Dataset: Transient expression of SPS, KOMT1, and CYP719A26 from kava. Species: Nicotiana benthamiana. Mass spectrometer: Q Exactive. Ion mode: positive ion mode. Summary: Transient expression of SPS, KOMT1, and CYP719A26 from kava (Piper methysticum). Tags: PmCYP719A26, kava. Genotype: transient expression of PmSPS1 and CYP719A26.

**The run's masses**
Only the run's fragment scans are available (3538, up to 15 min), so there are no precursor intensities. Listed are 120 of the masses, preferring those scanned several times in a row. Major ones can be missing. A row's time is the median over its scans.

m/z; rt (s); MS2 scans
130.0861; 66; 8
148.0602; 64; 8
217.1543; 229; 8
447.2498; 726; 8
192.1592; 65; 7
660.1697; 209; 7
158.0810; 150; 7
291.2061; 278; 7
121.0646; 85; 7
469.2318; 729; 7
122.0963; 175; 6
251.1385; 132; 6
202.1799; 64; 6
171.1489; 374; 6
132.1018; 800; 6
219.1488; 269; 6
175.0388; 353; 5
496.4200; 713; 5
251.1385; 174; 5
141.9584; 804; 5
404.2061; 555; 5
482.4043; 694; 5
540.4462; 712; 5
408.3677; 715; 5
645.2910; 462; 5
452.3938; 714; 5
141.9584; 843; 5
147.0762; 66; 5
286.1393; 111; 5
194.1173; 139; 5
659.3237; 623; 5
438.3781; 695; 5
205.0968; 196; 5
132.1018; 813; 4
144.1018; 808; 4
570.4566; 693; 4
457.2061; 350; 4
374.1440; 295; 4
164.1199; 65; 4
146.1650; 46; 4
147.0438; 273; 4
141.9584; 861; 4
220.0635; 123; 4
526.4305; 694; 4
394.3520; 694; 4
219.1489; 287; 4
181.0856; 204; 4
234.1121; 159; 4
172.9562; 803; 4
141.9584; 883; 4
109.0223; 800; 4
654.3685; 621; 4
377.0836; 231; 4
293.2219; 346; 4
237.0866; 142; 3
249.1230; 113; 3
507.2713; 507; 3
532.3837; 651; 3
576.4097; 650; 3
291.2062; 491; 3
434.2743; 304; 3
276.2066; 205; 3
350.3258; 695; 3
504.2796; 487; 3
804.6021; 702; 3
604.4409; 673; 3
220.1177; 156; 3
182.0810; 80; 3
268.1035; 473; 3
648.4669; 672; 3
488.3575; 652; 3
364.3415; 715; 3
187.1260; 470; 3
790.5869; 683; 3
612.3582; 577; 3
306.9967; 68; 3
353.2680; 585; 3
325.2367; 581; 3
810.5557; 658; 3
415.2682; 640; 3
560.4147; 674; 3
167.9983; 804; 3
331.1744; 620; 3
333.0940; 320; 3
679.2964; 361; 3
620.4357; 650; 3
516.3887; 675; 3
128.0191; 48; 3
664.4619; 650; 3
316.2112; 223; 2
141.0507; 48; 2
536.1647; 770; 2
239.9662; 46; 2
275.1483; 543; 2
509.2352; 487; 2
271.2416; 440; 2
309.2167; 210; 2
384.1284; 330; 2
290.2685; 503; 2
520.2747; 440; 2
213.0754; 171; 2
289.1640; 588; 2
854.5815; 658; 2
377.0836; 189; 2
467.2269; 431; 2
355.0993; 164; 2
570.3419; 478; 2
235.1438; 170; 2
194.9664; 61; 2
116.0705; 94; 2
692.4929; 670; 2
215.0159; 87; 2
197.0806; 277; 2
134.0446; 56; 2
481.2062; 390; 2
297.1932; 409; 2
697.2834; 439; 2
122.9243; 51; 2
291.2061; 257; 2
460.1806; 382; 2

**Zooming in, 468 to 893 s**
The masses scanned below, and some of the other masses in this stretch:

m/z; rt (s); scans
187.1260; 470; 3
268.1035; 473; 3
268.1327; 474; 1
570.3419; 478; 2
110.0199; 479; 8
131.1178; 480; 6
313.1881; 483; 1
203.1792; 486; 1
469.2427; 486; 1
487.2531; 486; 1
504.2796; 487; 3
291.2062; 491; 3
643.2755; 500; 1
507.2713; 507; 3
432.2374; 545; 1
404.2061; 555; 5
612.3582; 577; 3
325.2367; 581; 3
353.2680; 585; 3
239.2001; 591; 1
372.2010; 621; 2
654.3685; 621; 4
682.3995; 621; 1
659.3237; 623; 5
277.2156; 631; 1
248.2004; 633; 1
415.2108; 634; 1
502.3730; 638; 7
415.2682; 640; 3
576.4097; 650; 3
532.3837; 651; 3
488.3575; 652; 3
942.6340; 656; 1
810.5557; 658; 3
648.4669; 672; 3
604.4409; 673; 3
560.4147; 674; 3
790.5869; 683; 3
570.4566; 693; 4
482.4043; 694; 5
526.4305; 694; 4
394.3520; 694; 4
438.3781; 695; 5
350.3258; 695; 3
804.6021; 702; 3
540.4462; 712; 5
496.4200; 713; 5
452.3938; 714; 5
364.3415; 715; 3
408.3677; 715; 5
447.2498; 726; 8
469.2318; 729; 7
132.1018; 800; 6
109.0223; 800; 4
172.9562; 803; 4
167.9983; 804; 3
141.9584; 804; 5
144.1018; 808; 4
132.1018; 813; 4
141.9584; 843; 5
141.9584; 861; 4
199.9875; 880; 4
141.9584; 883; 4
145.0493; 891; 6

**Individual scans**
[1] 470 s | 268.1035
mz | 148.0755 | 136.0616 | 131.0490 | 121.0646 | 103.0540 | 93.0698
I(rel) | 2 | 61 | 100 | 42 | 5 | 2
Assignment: [M+H]+ of C10H13N5O4; a weak lead is Adenosine, Nc1ncnc2c1ncn2C1OC(CO)C(O)C1O or something close to it.
Peak assignments: 136.0616 = C5H6N5+ (loss of C5H8O4)
Chance of each structure for C10H13N5O4 [M+H]+: Adenosine, Nc1ncnc2c1ncn2C1OC(CO)C(O)C1O (0.26); 2-(hydroxymethyl)-5-(2-imino-1H-purin-9-yl)oxolane-3,4-diol, N=c1nc2c(c[nH]1)ncn2C1OC(CO)C(O)C1O (0.03); none of these (0.71)

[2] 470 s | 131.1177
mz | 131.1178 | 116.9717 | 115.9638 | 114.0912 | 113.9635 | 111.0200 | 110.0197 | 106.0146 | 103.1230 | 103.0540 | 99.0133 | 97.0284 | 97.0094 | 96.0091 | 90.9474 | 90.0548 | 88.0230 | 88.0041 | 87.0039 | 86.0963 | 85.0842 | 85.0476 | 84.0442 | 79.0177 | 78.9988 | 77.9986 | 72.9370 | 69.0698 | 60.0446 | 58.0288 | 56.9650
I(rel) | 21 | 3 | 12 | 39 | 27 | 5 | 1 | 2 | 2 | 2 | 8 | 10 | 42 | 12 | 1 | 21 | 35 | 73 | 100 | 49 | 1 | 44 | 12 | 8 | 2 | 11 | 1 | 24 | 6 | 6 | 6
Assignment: Likely formula C6H14N2O ([M+H]+, ion C6H15N2O+). Some main peaks are unassigned, so the spectrum may be mixed.

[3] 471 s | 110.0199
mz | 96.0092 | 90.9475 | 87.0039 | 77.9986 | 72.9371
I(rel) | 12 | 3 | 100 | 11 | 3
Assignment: Reads as inorganic or metal-containing ion.

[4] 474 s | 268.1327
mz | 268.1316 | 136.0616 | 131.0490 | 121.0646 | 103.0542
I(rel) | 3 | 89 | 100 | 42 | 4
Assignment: Ion formula probably C17H18NO2+. Likely class: Cinnamic acids and derivatives.
Peak assignments: 268.1316 = precursor; 131.0490 = C9H7O+ (loss of C8H11NO); 121.0646 = C8H9O+ (loss of C9H9NO); 103.0542 = C8H7+ (loss of C9H11NO2)

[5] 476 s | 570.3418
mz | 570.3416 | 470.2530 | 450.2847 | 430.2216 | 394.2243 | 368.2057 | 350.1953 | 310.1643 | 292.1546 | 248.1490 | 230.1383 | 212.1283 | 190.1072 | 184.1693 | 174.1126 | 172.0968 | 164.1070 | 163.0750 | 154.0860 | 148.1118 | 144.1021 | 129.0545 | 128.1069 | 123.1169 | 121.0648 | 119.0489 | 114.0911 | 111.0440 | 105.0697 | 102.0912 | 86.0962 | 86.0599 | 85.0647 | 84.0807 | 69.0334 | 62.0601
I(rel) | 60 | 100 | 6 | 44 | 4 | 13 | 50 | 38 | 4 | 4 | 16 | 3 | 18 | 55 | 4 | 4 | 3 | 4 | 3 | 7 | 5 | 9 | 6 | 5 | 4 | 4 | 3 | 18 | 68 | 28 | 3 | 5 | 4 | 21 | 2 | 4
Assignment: Ranked ion formulas (unconfirmed): C33H48NO7+, score 0.87. Under C33H48NO7+: peaks explained: 470.2530 C27H36NO6+, 450.2847 C25H40NO6+, 430.2216 C24H32NO6+, 368.2057 C19H30NO6+, 350.1953 C19H28NO5+, 310.1643 C16H24NO5+, 292.1546 C16H22NO4+, 248.1490 C11H22NO5+, 230.1383 C11H20NO4+, 190.1072 C8H16NO4+, 184.1693 C11H22NO+, 172.0968 C8H14NO3+, 148.1118 C10H14N+, 144.1021 C7H14NO2+, 129.0545 C6H9O3+, 128.1069 C7H14NO+, 123.1169 C9H15+, 111.0440 C6H7O2+, 105.0697 C8H9+, 102.0912 C5H12NO+, 86.0599 C4H8NO+, 85.0647 C5H9O+, 84.0807 C5H10N+, 62.0601 C2H8NO+.

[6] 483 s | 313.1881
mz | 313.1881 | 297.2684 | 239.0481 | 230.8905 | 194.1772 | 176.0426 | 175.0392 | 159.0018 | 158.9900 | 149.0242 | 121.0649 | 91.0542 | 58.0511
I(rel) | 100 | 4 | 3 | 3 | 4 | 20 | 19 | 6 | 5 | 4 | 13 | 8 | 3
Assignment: Ion formula C17H26N2NaO2+; adduct and structure open. Another ion of the same compound would help confirm this.

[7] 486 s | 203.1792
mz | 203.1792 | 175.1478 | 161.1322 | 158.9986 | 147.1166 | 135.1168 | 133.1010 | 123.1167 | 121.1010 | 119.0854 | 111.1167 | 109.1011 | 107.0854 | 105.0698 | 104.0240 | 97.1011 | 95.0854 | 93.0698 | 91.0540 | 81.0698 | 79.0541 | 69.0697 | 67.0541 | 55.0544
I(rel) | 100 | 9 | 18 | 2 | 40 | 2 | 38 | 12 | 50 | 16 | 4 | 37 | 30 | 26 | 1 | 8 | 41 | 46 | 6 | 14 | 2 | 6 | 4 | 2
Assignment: Ion formula C15H23+; adduct and structure open.
Peak assignments: 203.1792 = precursor; 175.1478 = C13H19+ (loss of C2H4); 161.1322 = C12H17+ (loss of C3H6); 147.1166 = C11H15+ (loss of C4H8); 135.1168 = C10H15+ (loss of C5H8); 133.1010 = C10H13+ (loss of C5H10); 123.1167 = C9H15+ (loss of C6H8); 121.1010 = C9H13+ (loss of C6H10); 119.0854 = C9H11+ (loss of C6H12); 111.1167 = C8H15+ (loss of C7H8); 109.1011 = C8H13+ (loss of C7H10); 107.0854 = C8H11+ (loss of C7H12); 105.0698 = C8H9+ (loss of C7H14); 97.1011 = C7H13+ (loss of C8H10); 95.0854 = C7H11+ (loss of C8H12); 93.0698 = C7H9+ (loss of C8H14); 91.0540 = C7H7+ (loss of C8H16); 81.0698 = C6H9+ (loss of C9H14); 69.0697 = C5H9+ (loss of C10H14); 67.0541 = C5H7+ (loss of C10H16)

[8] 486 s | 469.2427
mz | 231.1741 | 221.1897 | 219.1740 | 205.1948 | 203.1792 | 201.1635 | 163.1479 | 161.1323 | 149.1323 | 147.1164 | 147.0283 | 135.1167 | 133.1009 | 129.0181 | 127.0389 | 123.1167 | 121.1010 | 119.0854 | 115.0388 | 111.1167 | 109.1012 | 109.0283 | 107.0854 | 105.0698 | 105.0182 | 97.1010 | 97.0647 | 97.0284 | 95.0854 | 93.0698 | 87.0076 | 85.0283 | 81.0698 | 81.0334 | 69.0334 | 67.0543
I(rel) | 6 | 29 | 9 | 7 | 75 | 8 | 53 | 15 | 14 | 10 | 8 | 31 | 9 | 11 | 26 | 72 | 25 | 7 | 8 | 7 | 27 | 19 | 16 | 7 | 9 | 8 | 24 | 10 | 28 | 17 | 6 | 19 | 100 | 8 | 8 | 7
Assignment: Ion formula C24H37O9+; adduct and structure open.
Peak assignments: 231.1741 = C16H23O+; 221.1897 = C15H25O+; 219.1740 = C15H23O+; 205.1948 = C15H25+; 203.1792 = C15H23+; 201.1635 = C15H21+; 163.1479 = C12H19+; 161.1323 = C12H17+; 149.1323 = C11H17+; 147.1164 = C11H15+; 147.0283 = C5H7O5+; 135.1167 = C10H15+; 133.1009 = C10H13+; 129.0181 = C5H5O4+; 127.0389 = C6H7O3+; 123.1167 = C9H15+; 121.1010 = C9H13+; 119.0854 = C9H11+; 115.0388 = C5H7O3+; 111.1167 = C8H15+; 109.1012 = C8H13+; 109.0283 = C6H5O2+; 107.0854 = C8H11+; 105.0698 = C8H9+; 105.0182 = C3H5O4+; 97.1010 = C7H13+; 97.0647 = C6H9O+; 97.0284 = C5H5O2+; 95.0854 = C7H11+; 93.0698 = C7H9+; 87.0076 = C3H3O3+; 85.0283 = C4H5O2+; 81.0698 = C6H9+; 81.0334 = C5H5O+; 69.0334 = C4H5O+; 67.0543 = C5H7+

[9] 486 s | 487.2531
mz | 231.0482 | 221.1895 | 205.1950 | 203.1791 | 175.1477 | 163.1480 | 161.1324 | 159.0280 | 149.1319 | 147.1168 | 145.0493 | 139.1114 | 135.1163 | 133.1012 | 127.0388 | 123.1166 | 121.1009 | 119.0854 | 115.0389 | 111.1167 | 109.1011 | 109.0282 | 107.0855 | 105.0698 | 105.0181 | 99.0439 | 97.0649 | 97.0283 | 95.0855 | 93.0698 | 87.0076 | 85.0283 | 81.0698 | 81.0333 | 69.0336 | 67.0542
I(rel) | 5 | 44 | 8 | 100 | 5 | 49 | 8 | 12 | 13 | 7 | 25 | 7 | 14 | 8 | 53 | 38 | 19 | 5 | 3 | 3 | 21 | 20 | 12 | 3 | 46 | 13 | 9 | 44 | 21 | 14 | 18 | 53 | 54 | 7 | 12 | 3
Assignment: Ion formula C24H39O10+; adduct and structure open.
Peak assignments: 221.1895 = C15H25O+; 205.1950 = C15H25+; 203.1791 = C15H23+; 175.1477 = C13H19+; 163.1480 = C12H19+; 161.1324 = C12H17+; 159.0280 = C6H7O5+; 149.1319 = C11H17+; 147.1168 = C11H15+; 145.0493 = C6H9O4+; 139.1114 = C9H15O+; 135.1163 = C10H15+; 133.1012 = C10H13+; 127.0388 = C6H7O3+; 123.1166 = C9H15+; 121.1009 = C9H13+; 119.0854 = C9H11+; 109.1011 = C8H13+; 109.0282 = C6H5O2+; 107.0855 = C8H11+; 105.0181 = C3H5O4+; 99.0439 = C5H7O2+; 97.0649 = C6H9O+; 97.0283 = C5H5O2+; 95.0855 = C7H11+; 93.0698 = C7H9+; 87.0076 = C3H3O3+; 85.0283 = C4H5O2+; 81.0698 = C6H9+; 81.0333 = C5H5O+; 69.0336 = C4H5O+

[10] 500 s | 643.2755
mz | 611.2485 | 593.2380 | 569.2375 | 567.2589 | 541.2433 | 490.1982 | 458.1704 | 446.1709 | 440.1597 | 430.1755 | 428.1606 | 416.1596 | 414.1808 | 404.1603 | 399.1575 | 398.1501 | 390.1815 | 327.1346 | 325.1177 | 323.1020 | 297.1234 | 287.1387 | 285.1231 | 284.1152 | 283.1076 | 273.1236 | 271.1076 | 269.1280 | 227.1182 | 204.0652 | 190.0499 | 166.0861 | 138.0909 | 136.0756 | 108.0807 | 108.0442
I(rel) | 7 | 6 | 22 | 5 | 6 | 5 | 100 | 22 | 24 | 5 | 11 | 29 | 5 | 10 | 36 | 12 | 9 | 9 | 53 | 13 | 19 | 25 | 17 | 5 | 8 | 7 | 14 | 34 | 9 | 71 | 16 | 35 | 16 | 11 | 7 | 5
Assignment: Ep-PxB-6, C=CC1=C(C)C(=Cc2[nH]c(C3c4[nH]c(Cc5[nH]c(C=O)c(C)c5CCO)c(C)c4C(=O)C3C(=O)OC)c(CCC(=O)O)c2C)NC1=O or a close isomer (C35H38N4O8, [M+H]+).
Peak assignments: 611.2485 = C34H35N4O7+ (loss of CH4O); 593.2380 = C34H33N4O6+; 569.2375 = C32H33N4O6+ (loss of C3H6O2); 567.2589 = C33H35N4O5+ (loss of C2H4O3); 541.2433 = C31H33N4O5+ (loss of C4H6O3); 458.1704 = C26H24N3O5+ (loss of C9H15NO3); 446.1709 = C25H24N3O5+ (loss of C10H15NO3); 440.1597 = C26H22N3O4+; 430.1755 = C25H24N3O4+; 428.1606 = C25H22N3O4+; 416.1596 = C24H22N3O4+; 414.1808 = C25H24N3O3+; 404.1603 = C23H22N3O4+; 398.1501 = C24H20N3O3+; 390.1815 = C23H24N3O3+; 325.1177 = C18H17N2O4+; 323.1020 = C18H15N2O4+; 297.1234 = C17H17N2O3+; 287.1387 = C16H19N2O3+; 285.1231 = C16H17N2O3+; 283.1076 = C16H15N2O3+; 273.1236 = C15H17N2O3+; 271.1076 = C15H15N2O3+; 269.1280 = C16H17N2O2+; 227.1182 = C14H15N2O+; 204.0652 = C11H10NO3+; 190.0499 = C10H8NO3+; 166.0861 = C9H12NO2+; 138.0909 = C8H12NO+; 136.0756 = C8H10NO+; 108.0807 = C7H10N+; 108.0442 = C6H6NO+
Chance of each structure for C35H38N4O8 [M+H]+: Ep-PxB-6, C=CC1=C(C)C(=Cc2[nH]c(C3c4[nH]c(Cc5[nH]c(C=O)c(C)c5CCO)c(C)c4C(=O)C3C(=O)OC)c(CCC(=O)O)c2C)NC1=O (0.34); none of these (0.66)

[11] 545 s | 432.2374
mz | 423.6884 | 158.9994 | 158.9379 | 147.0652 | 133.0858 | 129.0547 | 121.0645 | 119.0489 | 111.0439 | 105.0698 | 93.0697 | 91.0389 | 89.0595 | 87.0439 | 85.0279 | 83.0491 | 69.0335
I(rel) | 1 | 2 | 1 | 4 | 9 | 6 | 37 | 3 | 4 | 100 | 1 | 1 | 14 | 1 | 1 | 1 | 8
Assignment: Ion formula probably C24H34NO6+.
Peak assignments: 147.0652 = C6H11O4+; 129.0547 = C6H9O3+; 121.0645 = C8H9O+; 105.0698 = C8H9+; 69.0335 = C4H5O+

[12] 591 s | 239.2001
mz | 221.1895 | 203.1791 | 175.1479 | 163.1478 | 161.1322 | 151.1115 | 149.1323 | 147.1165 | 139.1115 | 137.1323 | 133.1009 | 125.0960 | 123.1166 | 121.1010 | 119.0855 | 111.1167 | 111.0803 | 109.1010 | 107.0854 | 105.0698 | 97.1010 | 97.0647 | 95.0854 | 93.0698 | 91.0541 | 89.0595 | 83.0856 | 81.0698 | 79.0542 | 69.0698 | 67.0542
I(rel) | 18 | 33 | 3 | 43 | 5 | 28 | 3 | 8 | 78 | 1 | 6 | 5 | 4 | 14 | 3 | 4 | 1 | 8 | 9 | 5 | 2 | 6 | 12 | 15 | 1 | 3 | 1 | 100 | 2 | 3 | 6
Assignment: Ion formula C15H27O2+; adduct and structure open.
Peak assignments: 221.1895 = C15H25O+ (loss of H2O); 203.1791 = C15H23+ (loss of 2 H2O); 163.1478 = C12H19+ (loss of C3H8O2); 161.1322 = C12H17+; 151.1115 = C10H15O+ (loss of C5H12O); 139.1115 = C9H15O+ (loss of C6H12O); 125.0960 = C8H13O+ (loss of C7H14O); 123.1166 = C9H15+ (loss of C6H12O2); 121.1010 = C9H13+ (loss of C6H14O2); 109.1010 = C8H13+ (loss of C7H14O2); 107.0854 = C8H11+ (loss of C7H16O2); 105.0698 = C8H9+; 97.0647 = C6H9O+ (loss of C9H18O); 95.0854 = C7H11+ (loss of C8H16O2); 93.0698 = C7H9+ (loss of C8H18O2); 81.0698 = C6H9+ (loss of C9H18O2); 67.0542 = C5H7+ (loss of C10H20O2)

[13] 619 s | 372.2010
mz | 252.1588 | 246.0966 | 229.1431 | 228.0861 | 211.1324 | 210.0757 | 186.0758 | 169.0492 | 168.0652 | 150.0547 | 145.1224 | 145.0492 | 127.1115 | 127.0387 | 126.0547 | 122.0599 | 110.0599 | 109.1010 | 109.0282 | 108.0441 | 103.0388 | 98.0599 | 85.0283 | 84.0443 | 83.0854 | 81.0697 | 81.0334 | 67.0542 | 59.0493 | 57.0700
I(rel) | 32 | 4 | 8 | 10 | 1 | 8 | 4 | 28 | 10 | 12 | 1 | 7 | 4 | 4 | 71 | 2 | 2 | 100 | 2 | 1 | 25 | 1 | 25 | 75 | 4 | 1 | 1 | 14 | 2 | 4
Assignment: Ion formula probably C18H30NO7+.
Peak assignments: 252.1588 = C14H22NO3+ (loss of C4H8O4); 229.1431 = C12H21O4+ (loss of C6H9NO3); 228.0861 = C10H14NO5+ (loss of C8H16O2); 210.0757 = C10H12NO4+ (loss of C8H18O3); 186.0758 = C8H12NO4+ (loss of C10H18O3); 169.0492 = C8H9O4+; 168.0652 = C8H10NO3+; 150.0547 = C8H8NO2+; 145.0492 = C6H9O4+; 127.1115 = C8H15O+; 127.0387 = C6H7O3+; 126.0547 = C6H8NO2+; 109.1010 = C8H13+; 103.0388 = C4H7O3+; 85.0283 = C4H5O2+; 84.0443 = C4H6NO+; 67.0542 = C5H7+; 57.0700 = C4H9+

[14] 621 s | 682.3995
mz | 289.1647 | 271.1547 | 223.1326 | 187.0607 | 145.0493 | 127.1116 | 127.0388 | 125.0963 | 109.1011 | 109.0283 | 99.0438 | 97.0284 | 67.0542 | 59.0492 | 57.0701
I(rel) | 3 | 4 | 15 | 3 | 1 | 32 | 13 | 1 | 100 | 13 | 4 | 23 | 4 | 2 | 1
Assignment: Likely formula C32H56O14 ([M+NH4]+, ion C32H60NO14+).
Peak assignments: 223.1326 = C13H19O3+; 127.1116 = C8H15O+; 127.0388 = C6H7O3+; 109.1011 = C8H13+; 109.0283 = C6H5O2+; 99.0438 = C5H7O2+; 97.0284 = C5H5O2+; 67.0542 = C5H7+

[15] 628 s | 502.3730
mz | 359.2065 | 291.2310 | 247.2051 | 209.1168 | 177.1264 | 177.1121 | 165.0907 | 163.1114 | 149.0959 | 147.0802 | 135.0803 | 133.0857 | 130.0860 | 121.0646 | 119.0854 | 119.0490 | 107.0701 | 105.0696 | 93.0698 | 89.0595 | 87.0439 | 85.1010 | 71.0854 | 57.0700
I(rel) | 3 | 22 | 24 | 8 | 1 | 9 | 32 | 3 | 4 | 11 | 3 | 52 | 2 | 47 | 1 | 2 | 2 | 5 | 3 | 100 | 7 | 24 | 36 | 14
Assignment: Likely formula C27H48O7 ([M+NH4]+, ion C27H52NO7+).
Peak assignments: 247.2051 = C17H27O+; 209.1168 = C12H17O3+; 165.0907 = C10H13O2+; 149.0959 = C10H13O+; 147.0802 = C10H11O+; 121.0646 = C8H9O+; 105.0696 = C8H9+; 87.0439 = C4H7O2+; 85.1010 = C6H13+; 71.0854 = C5H11+; 57.0700 = C4H9+
Chance of each structure for C27H48O7 [M+NH4]+: CCCCCCC(C)(C)c1ccc(OCCOCCOCCOCCOCCOCCO)cc1 (0.21); CCCCCCCCCc1ccc(OCCOCCOCCOCCOCCOCCO)cc1 (0.14); none of these (0.65)

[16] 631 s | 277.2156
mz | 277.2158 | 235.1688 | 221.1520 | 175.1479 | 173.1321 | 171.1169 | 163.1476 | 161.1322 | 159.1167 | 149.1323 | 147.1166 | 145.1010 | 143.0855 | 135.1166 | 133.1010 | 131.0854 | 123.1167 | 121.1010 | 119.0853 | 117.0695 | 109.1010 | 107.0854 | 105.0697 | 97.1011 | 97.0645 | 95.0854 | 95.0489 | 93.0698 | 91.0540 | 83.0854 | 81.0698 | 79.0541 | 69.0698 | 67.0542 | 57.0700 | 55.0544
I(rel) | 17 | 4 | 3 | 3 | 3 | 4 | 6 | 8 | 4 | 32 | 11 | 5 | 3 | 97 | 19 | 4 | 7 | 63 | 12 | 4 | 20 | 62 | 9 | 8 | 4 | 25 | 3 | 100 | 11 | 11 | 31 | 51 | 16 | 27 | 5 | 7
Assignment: Ion formula C18H29O2+; adduct and structure open.
Peak assignments: 277.2158 = precursor; 235.1688 = C15H23O2+ (loss of C3H6); 163.1476 = C12H19+ (loss of C6H10O2); 161.1322 = C12H17+ (loss of C6H12O2); 159.1167 = C12H15+ (loss of C6H14O2); 149.1323 = C11H17+ (loss of C7H12O2); 147.1166 = C11H15+ (loss of C7H14O2); 145.1010 = C11H13+ (loss of C7H16O2); 135.1166 = C10H15+ (loss of C8H14O2); 133.1010 = C10H13+ (loss of C8H16O2); 131.0854 = C10H11+ (loss of C8H18O2); 123.1167 = C9H15+ (loss of C9H14O2); 121.1010 = C9H13+ (loss of C9H16O2); 119.0853 = C9H11+ (loss of C9H18O2); 109.1010 = C8H13+ (loss of C10H16O2); 107.0854 = C8H11+ (loss of C10H18O2); 105.0697 = C8H9+ (loss of C10H20O2); 97.1011 = C7H13+ (loss of C11H16O2); 95.0854 = C7H11+ (loss of C11H18O2); 93.0698 = C7H9+ (loss of C11H20O2); 91.0540 = C7H7+ (loss of C11H22O2); 83.0854 = C6H11+ (loss of C12H18O2); 81.0698 = C6H9+ (loss of C12H20O2); 79.0541 = C6H7+ (loss of C12H22O2); 69.0698 = C5H9+; 67.0542 = C5H7+; 57.0700 = C4H9+; 55.0544 = C4H7+

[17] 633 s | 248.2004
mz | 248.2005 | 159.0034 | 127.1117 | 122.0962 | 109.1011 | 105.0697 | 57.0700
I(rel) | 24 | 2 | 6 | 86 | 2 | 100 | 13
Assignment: [M+H]+ of C16H25NO; best candidate, uncertain: N-(2-phenylethyl)octanamide, CCCCCCCC(=O)NCCc1ccccc1.
Peak assignments: 248.2005 = precursor; 127.1117 = C8H15O+ (loss of C8H11N); 122.0962 = C8H12N+ (loss of C8H14O); 105.0697 = C8H9+ (loss of C8H17NO); 57.0700 = C4H9+ (loss of C12H17NO)
Chance of each structure for C16H25NO [M+H]+: N-(2-phenylethyl)octanamide, CCCCCCCC(=O)NCCc1ccccc1 (0.57); none of these (0.43)

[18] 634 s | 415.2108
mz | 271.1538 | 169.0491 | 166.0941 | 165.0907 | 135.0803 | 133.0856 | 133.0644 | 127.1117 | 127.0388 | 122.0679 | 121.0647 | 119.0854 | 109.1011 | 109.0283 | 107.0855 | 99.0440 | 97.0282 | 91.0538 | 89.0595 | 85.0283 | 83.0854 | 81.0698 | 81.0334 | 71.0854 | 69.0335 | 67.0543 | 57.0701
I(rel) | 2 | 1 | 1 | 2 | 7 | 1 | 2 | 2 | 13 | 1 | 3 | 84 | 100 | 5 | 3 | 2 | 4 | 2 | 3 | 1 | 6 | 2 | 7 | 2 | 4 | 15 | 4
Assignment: Ion formula probably C24H31O6+.
Peak assignments: 135.0803 = C9H11O+; 127.0388 = C6H7O3+; 119.0854 = C9H11+; 109.1011 = C8H13+; 109.0283 = C6H5O2+; 83.0854 = C6H11+; 81.0334 = C5H5O+; 69.0335 = C4H5O+; 67.0543 = C5H7+

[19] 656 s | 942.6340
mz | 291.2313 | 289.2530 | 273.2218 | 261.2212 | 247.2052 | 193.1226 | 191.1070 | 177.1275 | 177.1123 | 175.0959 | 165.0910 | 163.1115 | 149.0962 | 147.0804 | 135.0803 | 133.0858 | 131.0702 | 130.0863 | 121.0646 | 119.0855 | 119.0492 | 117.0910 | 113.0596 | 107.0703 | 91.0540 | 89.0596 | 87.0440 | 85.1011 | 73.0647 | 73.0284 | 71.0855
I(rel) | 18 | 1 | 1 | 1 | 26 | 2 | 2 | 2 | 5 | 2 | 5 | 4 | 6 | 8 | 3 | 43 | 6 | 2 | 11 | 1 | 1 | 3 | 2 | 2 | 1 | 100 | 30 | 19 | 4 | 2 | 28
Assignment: [M+NH4]+ of C47H88O17; a weak lead is CCCCCCCCCc1ccc(OCCOCCOCCOCCOCCOCCOCCOCCOCCOCCOCCOCCOCCOCCOCCOCCO)cc1 or something close to it.
Peak assignments: 291.2313 = C19H31O2+; 247.2052 = C17H27O+; 177.1123 = C8H17O4+; 165.0910 = C10H13O2+; 149.0962 = C10H13O+; 147.0804 = C10H11O+; 133.0858 = C6H13O3+; 131.0702 = C6H11O3+; 121.0646 = C8H9O+; 89.0596 = C4H9O2+; 87.0440 = C4H7O2+; 85.1011 = C6H13+; 71.0855 = C5H11+
Chance of each structure for C47H88O17 [M+NH4]+: CCCCCCCCCc1ccc(OCCOCCOCCOCCOCCOCCOCCOCCOCCOCCOCCOCCOCCOCCOCCOCCO)cc1 (0.37); CCCCCCC(C)(C)c1ccc(OCCOCCOCCOCCOCCOCCOCCOCCOCCOCCOCCOCCOCCOCCOCCOCCO)cc1 (0.07); CCCCCC(C)(CC)c1ccc(OCCOCCOCCOCCOCCOCCOCCOCCOCCOCCOCCOCCOCCOCCOCCOCCO)cc1 (0.06); CCCC(C)(CC(C)C)c1ccc(OCCOCCOCCOCCOCCOCCOCCOCCOCCOCCOCCOCCOCCOCCOCCOCCO)cc1 (0.06); none of these (0.44)

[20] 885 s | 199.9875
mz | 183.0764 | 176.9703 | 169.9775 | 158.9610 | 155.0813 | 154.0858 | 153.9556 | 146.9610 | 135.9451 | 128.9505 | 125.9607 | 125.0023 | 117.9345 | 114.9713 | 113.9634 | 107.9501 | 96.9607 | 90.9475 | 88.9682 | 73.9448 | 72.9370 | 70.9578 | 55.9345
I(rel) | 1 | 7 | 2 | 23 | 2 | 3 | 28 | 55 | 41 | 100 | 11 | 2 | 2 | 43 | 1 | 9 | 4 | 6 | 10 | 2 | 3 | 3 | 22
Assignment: Reads as inorganic or metal-containing ion.

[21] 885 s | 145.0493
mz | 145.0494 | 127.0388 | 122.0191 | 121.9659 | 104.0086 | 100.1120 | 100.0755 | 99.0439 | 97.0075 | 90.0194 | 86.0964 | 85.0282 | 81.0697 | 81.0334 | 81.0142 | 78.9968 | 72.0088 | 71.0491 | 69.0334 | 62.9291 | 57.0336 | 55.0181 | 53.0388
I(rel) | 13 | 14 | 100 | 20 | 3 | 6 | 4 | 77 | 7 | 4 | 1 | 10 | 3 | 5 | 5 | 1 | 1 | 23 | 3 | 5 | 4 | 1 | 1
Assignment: Ion formula C6H9O4+; adduct and structure open.

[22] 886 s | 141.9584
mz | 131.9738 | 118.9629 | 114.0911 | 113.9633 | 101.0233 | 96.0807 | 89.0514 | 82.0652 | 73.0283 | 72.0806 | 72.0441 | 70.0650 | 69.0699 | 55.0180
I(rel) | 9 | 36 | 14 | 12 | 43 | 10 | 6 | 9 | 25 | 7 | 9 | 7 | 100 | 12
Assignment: Reads as inorganic or metal-containing ion. This scan alone may not settle the call.

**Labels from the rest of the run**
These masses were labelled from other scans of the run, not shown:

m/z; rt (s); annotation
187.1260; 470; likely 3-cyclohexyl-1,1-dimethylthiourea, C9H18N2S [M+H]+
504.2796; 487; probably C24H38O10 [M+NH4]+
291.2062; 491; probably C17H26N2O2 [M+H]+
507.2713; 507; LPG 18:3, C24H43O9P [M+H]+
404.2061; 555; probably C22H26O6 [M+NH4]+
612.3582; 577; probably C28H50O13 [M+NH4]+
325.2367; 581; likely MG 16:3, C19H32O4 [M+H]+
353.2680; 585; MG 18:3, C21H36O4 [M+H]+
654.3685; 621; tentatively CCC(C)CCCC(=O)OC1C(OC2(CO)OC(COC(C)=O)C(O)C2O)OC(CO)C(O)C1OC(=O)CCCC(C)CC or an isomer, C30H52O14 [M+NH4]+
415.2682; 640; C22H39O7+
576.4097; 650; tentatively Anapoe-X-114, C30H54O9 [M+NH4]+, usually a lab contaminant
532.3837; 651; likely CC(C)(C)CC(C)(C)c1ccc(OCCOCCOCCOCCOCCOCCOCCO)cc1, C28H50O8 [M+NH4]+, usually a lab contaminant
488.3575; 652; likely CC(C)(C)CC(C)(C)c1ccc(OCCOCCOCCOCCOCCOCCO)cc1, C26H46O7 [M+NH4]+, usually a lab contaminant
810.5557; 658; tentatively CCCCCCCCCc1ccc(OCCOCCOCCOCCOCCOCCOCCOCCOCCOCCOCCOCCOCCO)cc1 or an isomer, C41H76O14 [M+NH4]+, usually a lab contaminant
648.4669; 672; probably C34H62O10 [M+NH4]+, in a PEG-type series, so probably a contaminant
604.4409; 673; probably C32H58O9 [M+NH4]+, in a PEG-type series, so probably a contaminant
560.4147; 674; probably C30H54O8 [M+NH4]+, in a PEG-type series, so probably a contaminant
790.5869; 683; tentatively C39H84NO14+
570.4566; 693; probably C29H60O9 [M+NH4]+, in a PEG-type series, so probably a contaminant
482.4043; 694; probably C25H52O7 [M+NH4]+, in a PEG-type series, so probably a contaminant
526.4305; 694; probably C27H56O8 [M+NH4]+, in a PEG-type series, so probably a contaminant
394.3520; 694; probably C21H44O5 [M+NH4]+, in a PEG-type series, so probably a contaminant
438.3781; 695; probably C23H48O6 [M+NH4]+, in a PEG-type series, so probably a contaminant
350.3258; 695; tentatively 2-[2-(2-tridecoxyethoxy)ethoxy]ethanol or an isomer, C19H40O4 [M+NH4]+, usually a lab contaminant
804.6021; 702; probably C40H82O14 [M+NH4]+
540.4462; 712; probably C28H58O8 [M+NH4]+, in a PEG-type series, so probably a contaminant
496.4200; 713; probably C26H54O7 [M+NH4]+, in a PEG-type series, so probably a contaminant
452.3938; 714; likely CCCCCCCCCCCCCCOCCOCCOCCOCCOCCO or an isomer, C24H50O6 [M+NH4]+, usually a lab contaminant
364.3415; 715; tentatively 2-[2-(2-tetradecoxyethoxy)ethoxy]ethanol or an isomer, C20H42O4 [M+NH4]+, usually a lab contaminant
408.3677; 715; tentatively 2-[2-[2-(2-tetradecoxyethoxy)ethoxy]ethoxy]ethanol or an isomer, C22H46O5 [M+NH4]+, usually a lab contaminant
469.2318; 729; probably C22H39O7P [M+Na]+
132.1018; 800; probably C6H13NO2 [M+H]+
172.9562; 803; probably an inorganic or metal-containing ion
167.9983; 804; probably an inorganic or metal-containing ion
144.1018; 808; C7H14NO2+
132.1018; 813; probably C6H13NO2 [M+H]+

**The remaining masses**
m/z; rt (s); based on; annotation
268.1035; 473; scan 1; tentatively Adenosine or an isomer, C10H13N5O4 [M+H]+
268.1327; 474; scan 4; tentatively C17H18NO2+
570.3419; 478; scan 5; unknown
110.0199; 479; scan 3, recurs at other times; probably an inorganic or metal-containing ion (perhaps background, or a peak's tail)
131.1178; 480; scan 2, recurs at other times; probably C6H14N2O [M+H]+ (the spectrum may be mixed) (perhaps background, or a peak's tail)
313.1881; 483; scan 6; probably C17H26N2NaO2+
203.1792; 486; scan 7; C15H23+
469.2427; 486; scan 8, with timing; probably [M+H-H2O]+ of the molecule that gives 504.2796 (C24H38O10)
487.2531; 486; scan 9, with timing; probably [M+H]+ of the molecule that gives 504.2796 (C24H38O10)
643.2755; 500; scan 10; Ep-PxB-6 or an isomer, C35H38N4O8 [M+H]+
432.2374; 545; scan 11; tentatively C24H34NO6+
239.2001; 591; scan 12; C15H27O2+
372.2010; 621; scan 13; tentatively C18H30NO7+
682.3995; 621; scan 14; probably C32H56O14 [M+NH4]+
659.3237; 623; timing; probably [M+Na]+ of the molecule that gives 654.3685 (C30H52O14)
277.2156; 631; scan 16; C18H29O2+
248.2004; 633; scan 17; tentatively N-(2-phenylethyl)octanamide, C16H25NO [M+H]+
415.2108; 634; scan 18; tentatively C24H31O6+
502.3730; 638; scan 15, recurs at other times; probably C27H48O7 [M+NH4]+ (perhaps background, or a peak's tail)
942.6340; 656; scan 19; tentatively CCCCCCCCCc1ccc(OCCOCCOCCOCCOCCOCCOCCOCCOCCOCCOCCOCCOCCOCCOCCOCCO)cc1 or an isomer, C47H88O17 [M+NH4]+, usually a lab contaminant
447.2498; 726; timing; probably [M+H]+ of the molecule that gives 469.2318 (C22H39O7P)
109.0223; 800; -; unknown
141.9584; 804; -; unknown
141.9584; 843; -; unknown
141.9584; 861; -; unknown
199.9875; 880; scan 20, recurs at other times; probably an inorganic or metal-containing ion (perhaps background, or a peak's tail)
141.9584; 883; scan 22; probably an inorganic or metal-containing ion
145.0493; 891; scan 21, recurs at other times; probably C6H9O4+ (perhaps background, or a peak's tail)

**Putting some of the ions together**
- At 487 s, 3 masses probably come from one molecule, C24H38O10: 504.2796 [M+NH4]+, 487.2531 [M+H]+ and 469.2427 [M+H-H2O]+.
- At 621 s, 2 masses probably come from one molecule, tentatively CCC(C)CCCC(=O)OC1C(OC2(CO)OC(COC(C)=O)C(O)C2O)OC(CO)C(O)C1OC(=O)CCCC(C)CC or an isomer (C30H52O14): 654.3685 [M+NH4]+ and 659.3237 [M+Na]+.
- At 729 s, 2 masses probably come from one molecule, C22H39O7P: 469.2318 [M+Na]+ and 447.2498 [M+H]+.